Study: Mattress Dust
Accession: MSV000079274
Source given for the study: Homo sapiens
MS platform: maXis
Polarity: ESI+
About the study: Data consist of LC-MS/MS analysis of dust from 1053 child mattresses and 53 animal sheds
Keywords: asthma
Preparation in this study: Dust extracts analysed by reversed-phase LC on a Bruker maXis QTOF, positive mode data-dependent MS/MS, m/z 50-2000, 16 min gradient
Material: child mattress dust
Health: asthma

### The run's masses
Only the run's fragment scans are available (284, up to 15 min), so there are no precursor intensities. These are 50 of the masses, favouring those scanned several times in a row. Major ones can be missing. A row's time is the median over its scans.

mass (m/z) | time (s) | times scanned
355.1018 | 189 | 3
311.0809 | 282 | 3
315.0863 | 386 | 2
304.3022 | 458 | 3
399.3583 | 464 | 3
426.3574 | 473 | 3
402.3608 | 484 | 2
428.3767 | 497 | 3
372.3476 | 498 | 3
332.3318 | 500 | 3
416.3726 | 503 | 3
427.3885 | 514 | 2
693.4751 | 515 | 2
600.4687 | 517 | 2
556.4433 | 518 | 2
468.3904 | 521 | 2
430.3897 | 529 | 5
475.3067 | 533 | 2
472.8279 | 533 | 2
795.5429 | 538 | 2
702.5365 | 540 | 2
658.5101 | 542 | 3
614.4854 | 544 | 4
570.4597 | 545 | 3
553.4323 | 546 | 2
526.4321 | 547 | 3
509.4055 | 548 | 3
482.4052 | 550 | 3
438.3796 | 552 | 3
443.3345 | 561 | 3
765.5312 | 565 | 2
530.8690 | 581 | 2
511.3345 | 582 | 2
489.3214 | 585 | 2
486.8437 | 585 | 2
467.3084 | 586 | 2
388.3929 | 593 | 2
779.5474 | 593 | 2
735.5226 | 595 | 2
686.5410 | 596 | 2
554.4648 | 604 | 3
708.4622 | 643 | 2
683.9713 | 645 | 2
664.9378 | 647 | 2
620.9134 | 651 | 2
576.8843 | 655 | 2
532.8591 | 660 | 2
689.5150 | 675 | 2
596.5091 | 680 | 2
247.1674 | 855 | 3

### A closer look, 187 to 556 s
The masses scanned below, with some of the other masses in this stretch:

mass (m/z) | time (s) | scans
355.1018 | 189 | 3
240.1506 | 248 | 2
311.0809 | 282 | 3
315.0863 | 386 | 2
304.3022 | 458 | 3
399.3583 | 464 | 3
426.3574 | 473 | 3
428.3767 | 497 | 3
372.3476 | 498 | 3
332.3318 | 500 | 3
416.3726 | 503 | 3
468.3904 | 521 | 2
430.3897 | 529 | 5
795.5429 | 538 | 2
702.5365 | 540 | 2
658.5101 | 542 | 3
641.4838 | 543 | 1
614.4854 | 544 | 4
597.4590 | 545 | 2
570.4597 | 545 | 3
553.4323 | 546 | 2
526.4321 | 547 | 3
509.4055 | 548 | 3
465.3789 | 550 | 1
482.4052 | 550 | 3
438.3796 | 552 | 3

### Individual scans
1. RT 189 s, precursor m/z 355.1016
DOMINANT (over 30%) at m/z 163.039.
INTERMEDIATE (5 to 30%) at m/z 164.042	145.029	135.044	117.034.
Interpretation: Chlorogenic Acid, C16H18O9, [M+H]+, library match (level 2). SMILES O=C(C=Cc1ccc(O)c(O)c1)OC1CC(O)(C(=O)O)CC(O)C1O Could also be Cryptochlorogenic acid (O=C(C=Cc1ccc(O)c(O)c1)OC1C(O)CC(O)(C(=O)O)CC1O).
Peaks: m/z 163.039 C9H7O3+ (C7H12O6 lost); m/z 145.029 C9H5O2+; m/z 135.044 C8H7O2+; m/z 117.034 C8H5O+

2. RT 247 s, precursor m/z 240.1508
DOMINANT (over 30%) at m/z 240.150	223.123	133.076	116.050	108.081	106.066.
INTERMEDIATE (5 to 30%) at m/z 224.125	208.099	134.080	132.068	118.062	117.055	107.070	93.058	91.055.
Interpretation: [M+H]+, C15H17N3, Cc1ccccc1N=C(N)Nc1ccccc1C, Ditolylguanidine [level 2].
Peaks: m/z 240.150 precursor; m/z 223.123 C15H15N2+ (NH3 lost); m/z 116.050 C8H6N+ (C7H12N2 lost); m/z 108.081 C7H10N+ from *Nc1ccccc1C; m/z 106.066 C7H8N+ from *Nc1ccccc1C; m/z 91.055 C7H7+ from *c1ccccc1C

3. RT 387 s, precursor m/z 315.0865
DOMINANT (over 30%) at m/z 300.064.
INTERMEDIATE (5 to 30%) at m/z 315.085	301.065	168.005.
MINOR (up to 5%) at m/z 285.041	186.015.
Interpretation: Putatively Pectolinarigenin (C17H14O6, [M+H]+): COc1ccc(-c2cc(=O)c3c(O)c(OC)c(O)cc3o2)cc1 The spectrum does not separate it from Velutin (COc1cc(O)c2c(=O)cc(-c3ccc(O)c(OC)c3)oc2c1).
Peaks: m/z 315.085 precursor; m/z 285.041 C15H9O6+ (C2H6 lost)

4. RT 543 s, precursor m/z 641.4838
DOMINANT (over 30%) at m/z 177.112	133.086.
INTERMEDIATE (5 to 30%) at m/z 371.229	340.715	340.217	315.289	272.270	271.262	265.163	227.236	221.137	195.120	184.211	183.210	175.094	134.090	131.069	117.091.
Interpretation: Ion C33H69O11+, likely [M+H]+ of C33H68O11; structure open. Confidence 0.96. Likely class: Organooxygen compounds.
Peaks: m/z 371.229 C16H35O9+; m/z 315.289 C19H39O3+; m/z 271.262 C17H35O2+; m/z 265.163 C12H25O6+; m/z 227.236 C15H31O+; m/z 195.120 C8H19O5+; m/z 183.210 C13H27+; m/z 131.069 C6H11O3+; m/z 117.091 C6H13O2+
Candidates for C33H68O11 [M+H]+, with the chance of each: C13-Alcohol-10-ethoxylate, CCCCCCCCCCCCCOCCOCCOCCOCCOCCOCCOCCOCCOCCOCCO (0.35); CC(C)CCCCCCCCCCOCCOCCOCCOCCOCCOCCOCCOCCOCCOCCO (0.05); other (0.60)

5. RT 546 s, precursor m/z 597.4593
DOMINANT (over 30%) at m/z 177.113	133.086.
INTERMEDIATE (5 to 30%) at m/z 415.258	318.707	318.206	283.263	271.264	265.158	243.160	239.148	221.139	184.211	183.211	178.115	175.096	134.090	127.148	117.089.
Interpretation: Ion C31H65O10+, likely [M+H]+ of C31H64O10; structure open. Confidence 0.94.
Peaks: m/z 283.263 C18H35O2+; m/z 271.264 C17H35O2+; m/z 265.158 C19H21O+; m/z 243.160 C13H23O4+; m/z 239.148 C10H23O6+; m/z 183.211 C13H27+; m/z 175.096 C8H15O4+; m/z 127.148 C9H19+; m/z 117.089 C6H13O2+
Candidates for C31H64O10 [M+H]+, with the chance of each: CCCCCCCCCCCCCOCCOCCOCCOCCOCCOCCOCCOCCOCCO (0.44); CC(C)CCCCCCCCCCOCCOCCOCCOCCOCCOCCOCCOCCOCCO (0.06); CCCCCCCCCCC(C)COCCOCCOCCOCCOCCOCCOCCOCCOCCO (0.03); CCC(C)CCCCCCCCCOCCOCCOCCOCCOCCOCCOCCOCCOCCO (in silico) (0.03); other (0.44)

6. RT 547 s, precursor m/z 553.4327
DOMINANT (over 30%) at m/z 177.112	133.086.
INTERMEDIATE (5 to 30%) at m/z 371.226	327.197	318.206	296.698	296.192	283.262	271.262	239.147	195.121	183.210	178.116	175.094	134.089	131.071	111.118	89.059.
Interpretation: Ion C29H61O9+, likely [M+H]+ of C29H60O9; structure open. Confidence 0.93.
Peaks: m/z 371.226 C16H35O9+ (C13H26 lost); m/z 283.262 C18H35O2+; m/z 271.262 C17H35O2+; m/z 239.147 C10H23O6+; m/z 195.121 C8H19O5+; m/z 183.210 C13H27+; m/z 131.071 C6H11O3+; m/z 111.118 C8H15+; m/z 89.059 C4H9O2+
Candidates for C29H60O9 [M+H]+, with the chance of each: CCCCCCCCCCCCCOCCOCCOCCOCCOCCOCCOCCOCCO (0.36); CC(C)CCCCCCCCCCOCCOCCOCCOCCOCCOCCOCCOCCO (0.05); other (0.59)

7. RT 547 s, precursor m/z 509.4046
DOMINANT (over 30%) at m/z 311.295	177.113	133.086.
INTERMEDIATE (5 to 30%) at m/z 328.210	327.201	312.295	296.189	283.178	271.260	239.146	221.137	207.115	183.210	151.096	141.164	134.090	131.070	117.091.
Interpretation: The ion is C27H57O8+. This ion alone may not settle the call. Confidence 0.96.
Peaks: m/z 327.201 C14H31O8+ (C13H26 lost); m/z 271.260 C17H35O2+; m/z 239.146 C10H23O6+; m/z 183.210 C13H27+; m/z 151.096 C6H15O4+; m/z 141.164 C10H21+; m/z 131.070 C6H11O3+; m/z 117.091 C6H13O2+

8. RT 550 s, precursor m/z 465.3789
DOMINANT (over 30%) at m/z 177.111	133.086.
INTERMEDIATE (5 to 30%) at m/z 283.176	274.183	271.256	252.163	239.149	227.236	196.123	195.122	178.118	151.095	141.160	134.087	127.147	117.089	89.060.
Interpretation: Ion C25H53O7+, likely [M+H]+ of C25H52O7; structure open. Confidence 0.94.
Peaks: m/z 283.176 C12H27O7+ (C13H26 lost); m/z 239.149 C10H23O6+; m/z 227.236 C15H31O+; m/z 195.122 C8H19O5+; m/z 151.095 C6H15O4+; m/z 127.147 C9H19+; m/z 117.089 C6H13O2+

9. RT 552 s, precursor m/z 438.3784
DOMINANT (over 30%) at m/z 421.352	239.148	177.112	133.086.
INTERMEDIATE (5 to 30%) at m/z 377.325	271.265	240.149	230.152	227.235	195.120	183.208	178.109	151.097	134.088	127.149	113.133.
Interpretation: Ion C23H52NO6+, likely [M+NH4]+ of C23H48O6; structure open. Confidence 0.96.
Peaks: m/z 421.352 C23H49O6+ (NH3 lost); m/z 377.325 C21H45O5+ (C2H7NO lost); m/z 239.148 C10H23O6+ (C13H29N lost); m/z 227.235 C15H31O+; m/z 178.109 C7H16NO4+; m/z 151.097 C6H15O4+; m/z 127.149 C9H19+; m/z 113.133 C8H17+
Candidates for C23H48O6 [M+NH4]+, with the chance of each: 2-[2-[2-[2-(2-tridecoxyethoxy)ethoxy]ethoxy]ethoxy]ethanol, CCCCCCCCCCCCCOCCOCCOCCOCCOCCO (0.21); other (0.79)

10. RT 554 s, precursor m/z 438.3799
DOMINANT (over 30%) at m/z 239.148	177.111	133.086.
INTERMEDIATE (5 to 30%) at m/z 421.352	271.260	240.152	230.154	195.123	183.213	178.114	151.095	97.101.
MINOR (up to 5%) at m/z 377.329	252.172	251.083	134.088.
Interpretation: Ion C23H52NO6+, likely [M+NH4]+ of C23H48O6; structure open. Confidence 0.90. Likely class: Organooxygen compounds.
Peaks: m/z 421.352 C23H49O6+ (NH3 lost); m/z 377.329 C21H45O5+ (C2H7NO lost); m/z 239.148 C10H23O6+ (C13H29N lost); m/z 195.123 C8H19O5+; m/z 151.095 C6H15O4+; m/z 97.101 C7H13+
Candidates for C23H48O6 [M+NH4]+, with the chance of each: 2-[2-[2-[2-(2-tridecoxyethoxy)ethoxy]ethoxy]ethoxy]ethanol, CCCCCCCCCCCCCOCCOCCOCCOCCOCCO (0.13); CCCCCCCCCCCC(C)OCCOCCOCCOCCOCCO (in silico) (0.12); other (0.75)

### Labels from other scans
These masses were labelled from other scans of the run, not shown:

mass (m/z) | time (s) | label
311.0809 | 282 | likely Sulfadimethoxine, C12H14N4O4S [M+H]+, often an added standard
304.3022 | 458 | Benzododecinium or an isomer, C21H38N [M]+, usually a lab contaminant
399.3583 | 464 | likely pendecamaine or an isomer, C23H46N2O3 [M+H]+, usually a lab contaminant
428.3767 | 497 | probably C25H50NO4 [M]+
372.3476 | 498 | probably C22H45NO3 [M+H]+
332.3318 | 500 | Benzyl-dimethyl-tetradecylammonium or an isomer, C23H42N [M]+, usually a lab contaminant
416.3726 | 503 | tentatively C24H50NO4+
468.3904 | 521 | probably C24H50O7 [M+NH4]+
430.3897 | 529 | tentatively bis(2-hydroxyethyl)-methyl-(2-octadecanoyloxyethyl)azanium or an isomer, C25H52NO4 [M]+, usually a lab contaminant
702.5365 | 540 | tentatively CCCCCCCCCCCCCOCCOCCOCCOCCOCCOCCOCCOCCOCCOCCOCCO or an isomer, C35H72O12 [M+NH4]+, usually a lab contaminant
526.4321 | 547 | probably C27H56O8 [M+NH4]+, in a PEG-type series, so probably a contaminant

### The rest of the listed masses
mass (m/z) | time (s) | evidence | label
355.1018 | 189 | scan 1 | putatively Chlorogenic Acid or an isomer, C16H18O9 [M+H]+
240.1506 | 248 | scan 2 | putatively Ditolylguanidine, C15H17N3 [M+H]+, usually a lab contaminant
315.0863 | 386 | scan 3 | putatively Pectolinarigenin or an isomer, C17H14O6 [M+H]+
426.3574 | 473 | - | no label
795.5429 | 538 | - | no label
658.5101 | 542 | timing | probably [M+NH4]+ of the molecule that gives 641.4838 (C33H68O11), in a PEG-type series, so probably a contaminant
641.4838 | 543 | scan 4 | probably C33H68O11 [M+H]+, in a PEG-type series, so probably a contaminant
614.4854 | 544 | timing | probably [M+NH4]+ of the molecule that gives 597.4590 (C31H64O10), in a PEG-type series, so probably a contaminant
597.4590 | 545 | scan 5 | probably C31H64O10 [M+H]+, in a PEG-type series, so probably a contaminant
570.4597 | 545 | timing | probably [M+NH4]+ of the molecule that gives 553.4323 (C29H60O9), in a PEG-type series, so probably a contaminant
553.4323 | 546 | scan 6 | probably C29H60O9 [M+H]+, in a PEG-type series, so probably a contaminant
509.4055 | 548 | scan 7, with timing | probably [M+H]+ of the molecule that gives 526.4321 (C27H56O8), in a PEG-type series, so probably a contaminant
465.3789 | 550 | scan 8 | probably C25H52O7 [M+H]+, in a PEG-type series, so probably a contaminant
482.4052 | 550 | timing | probably [M+NH4]+ of the molecule that gives 465.3789 (C25H52O7), in a PEG-type series, so probably a contaminant
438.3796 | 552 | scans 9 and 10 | probably C23H48O6 [M+NH4]+, in a PEG-type series, so probably a contaminant

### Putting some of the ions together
- At 543 s, 2 masses probably come from one molecule, C33H68O11, in a PEG-type series, so probably a contaminant: 641.4838 [M+H]+ and 658.5101 [M+NH4]+.
- At 545 s, 2 masses probably come from one molecule, C31H64O10, in a PEG-type series, so probably a contaminant: 597.4590 [M+H]+ and 614.4854 [M+NH4]+.
- At 546 s, 2 masses probably come from one molecule, C29H60O9, in a PEG-type series, so probably a contaminant: 553.4323 [M+H]+ and 570.4597 [M+NH4]+.
- At 547 s, 2 masses probably come from one molecule, C27H56O8, in a PEG-type series, so probably a contaminant: 526.4321 [M+NH4]+ and 509.4055 [M+H]+.
- At 550 s, 2 masses probably come from one molecule, C25H52O7, in a PEG-type series, so probably a contaminant: 465.3789 [M+H]+ and 482.4052 [M+NH4]+.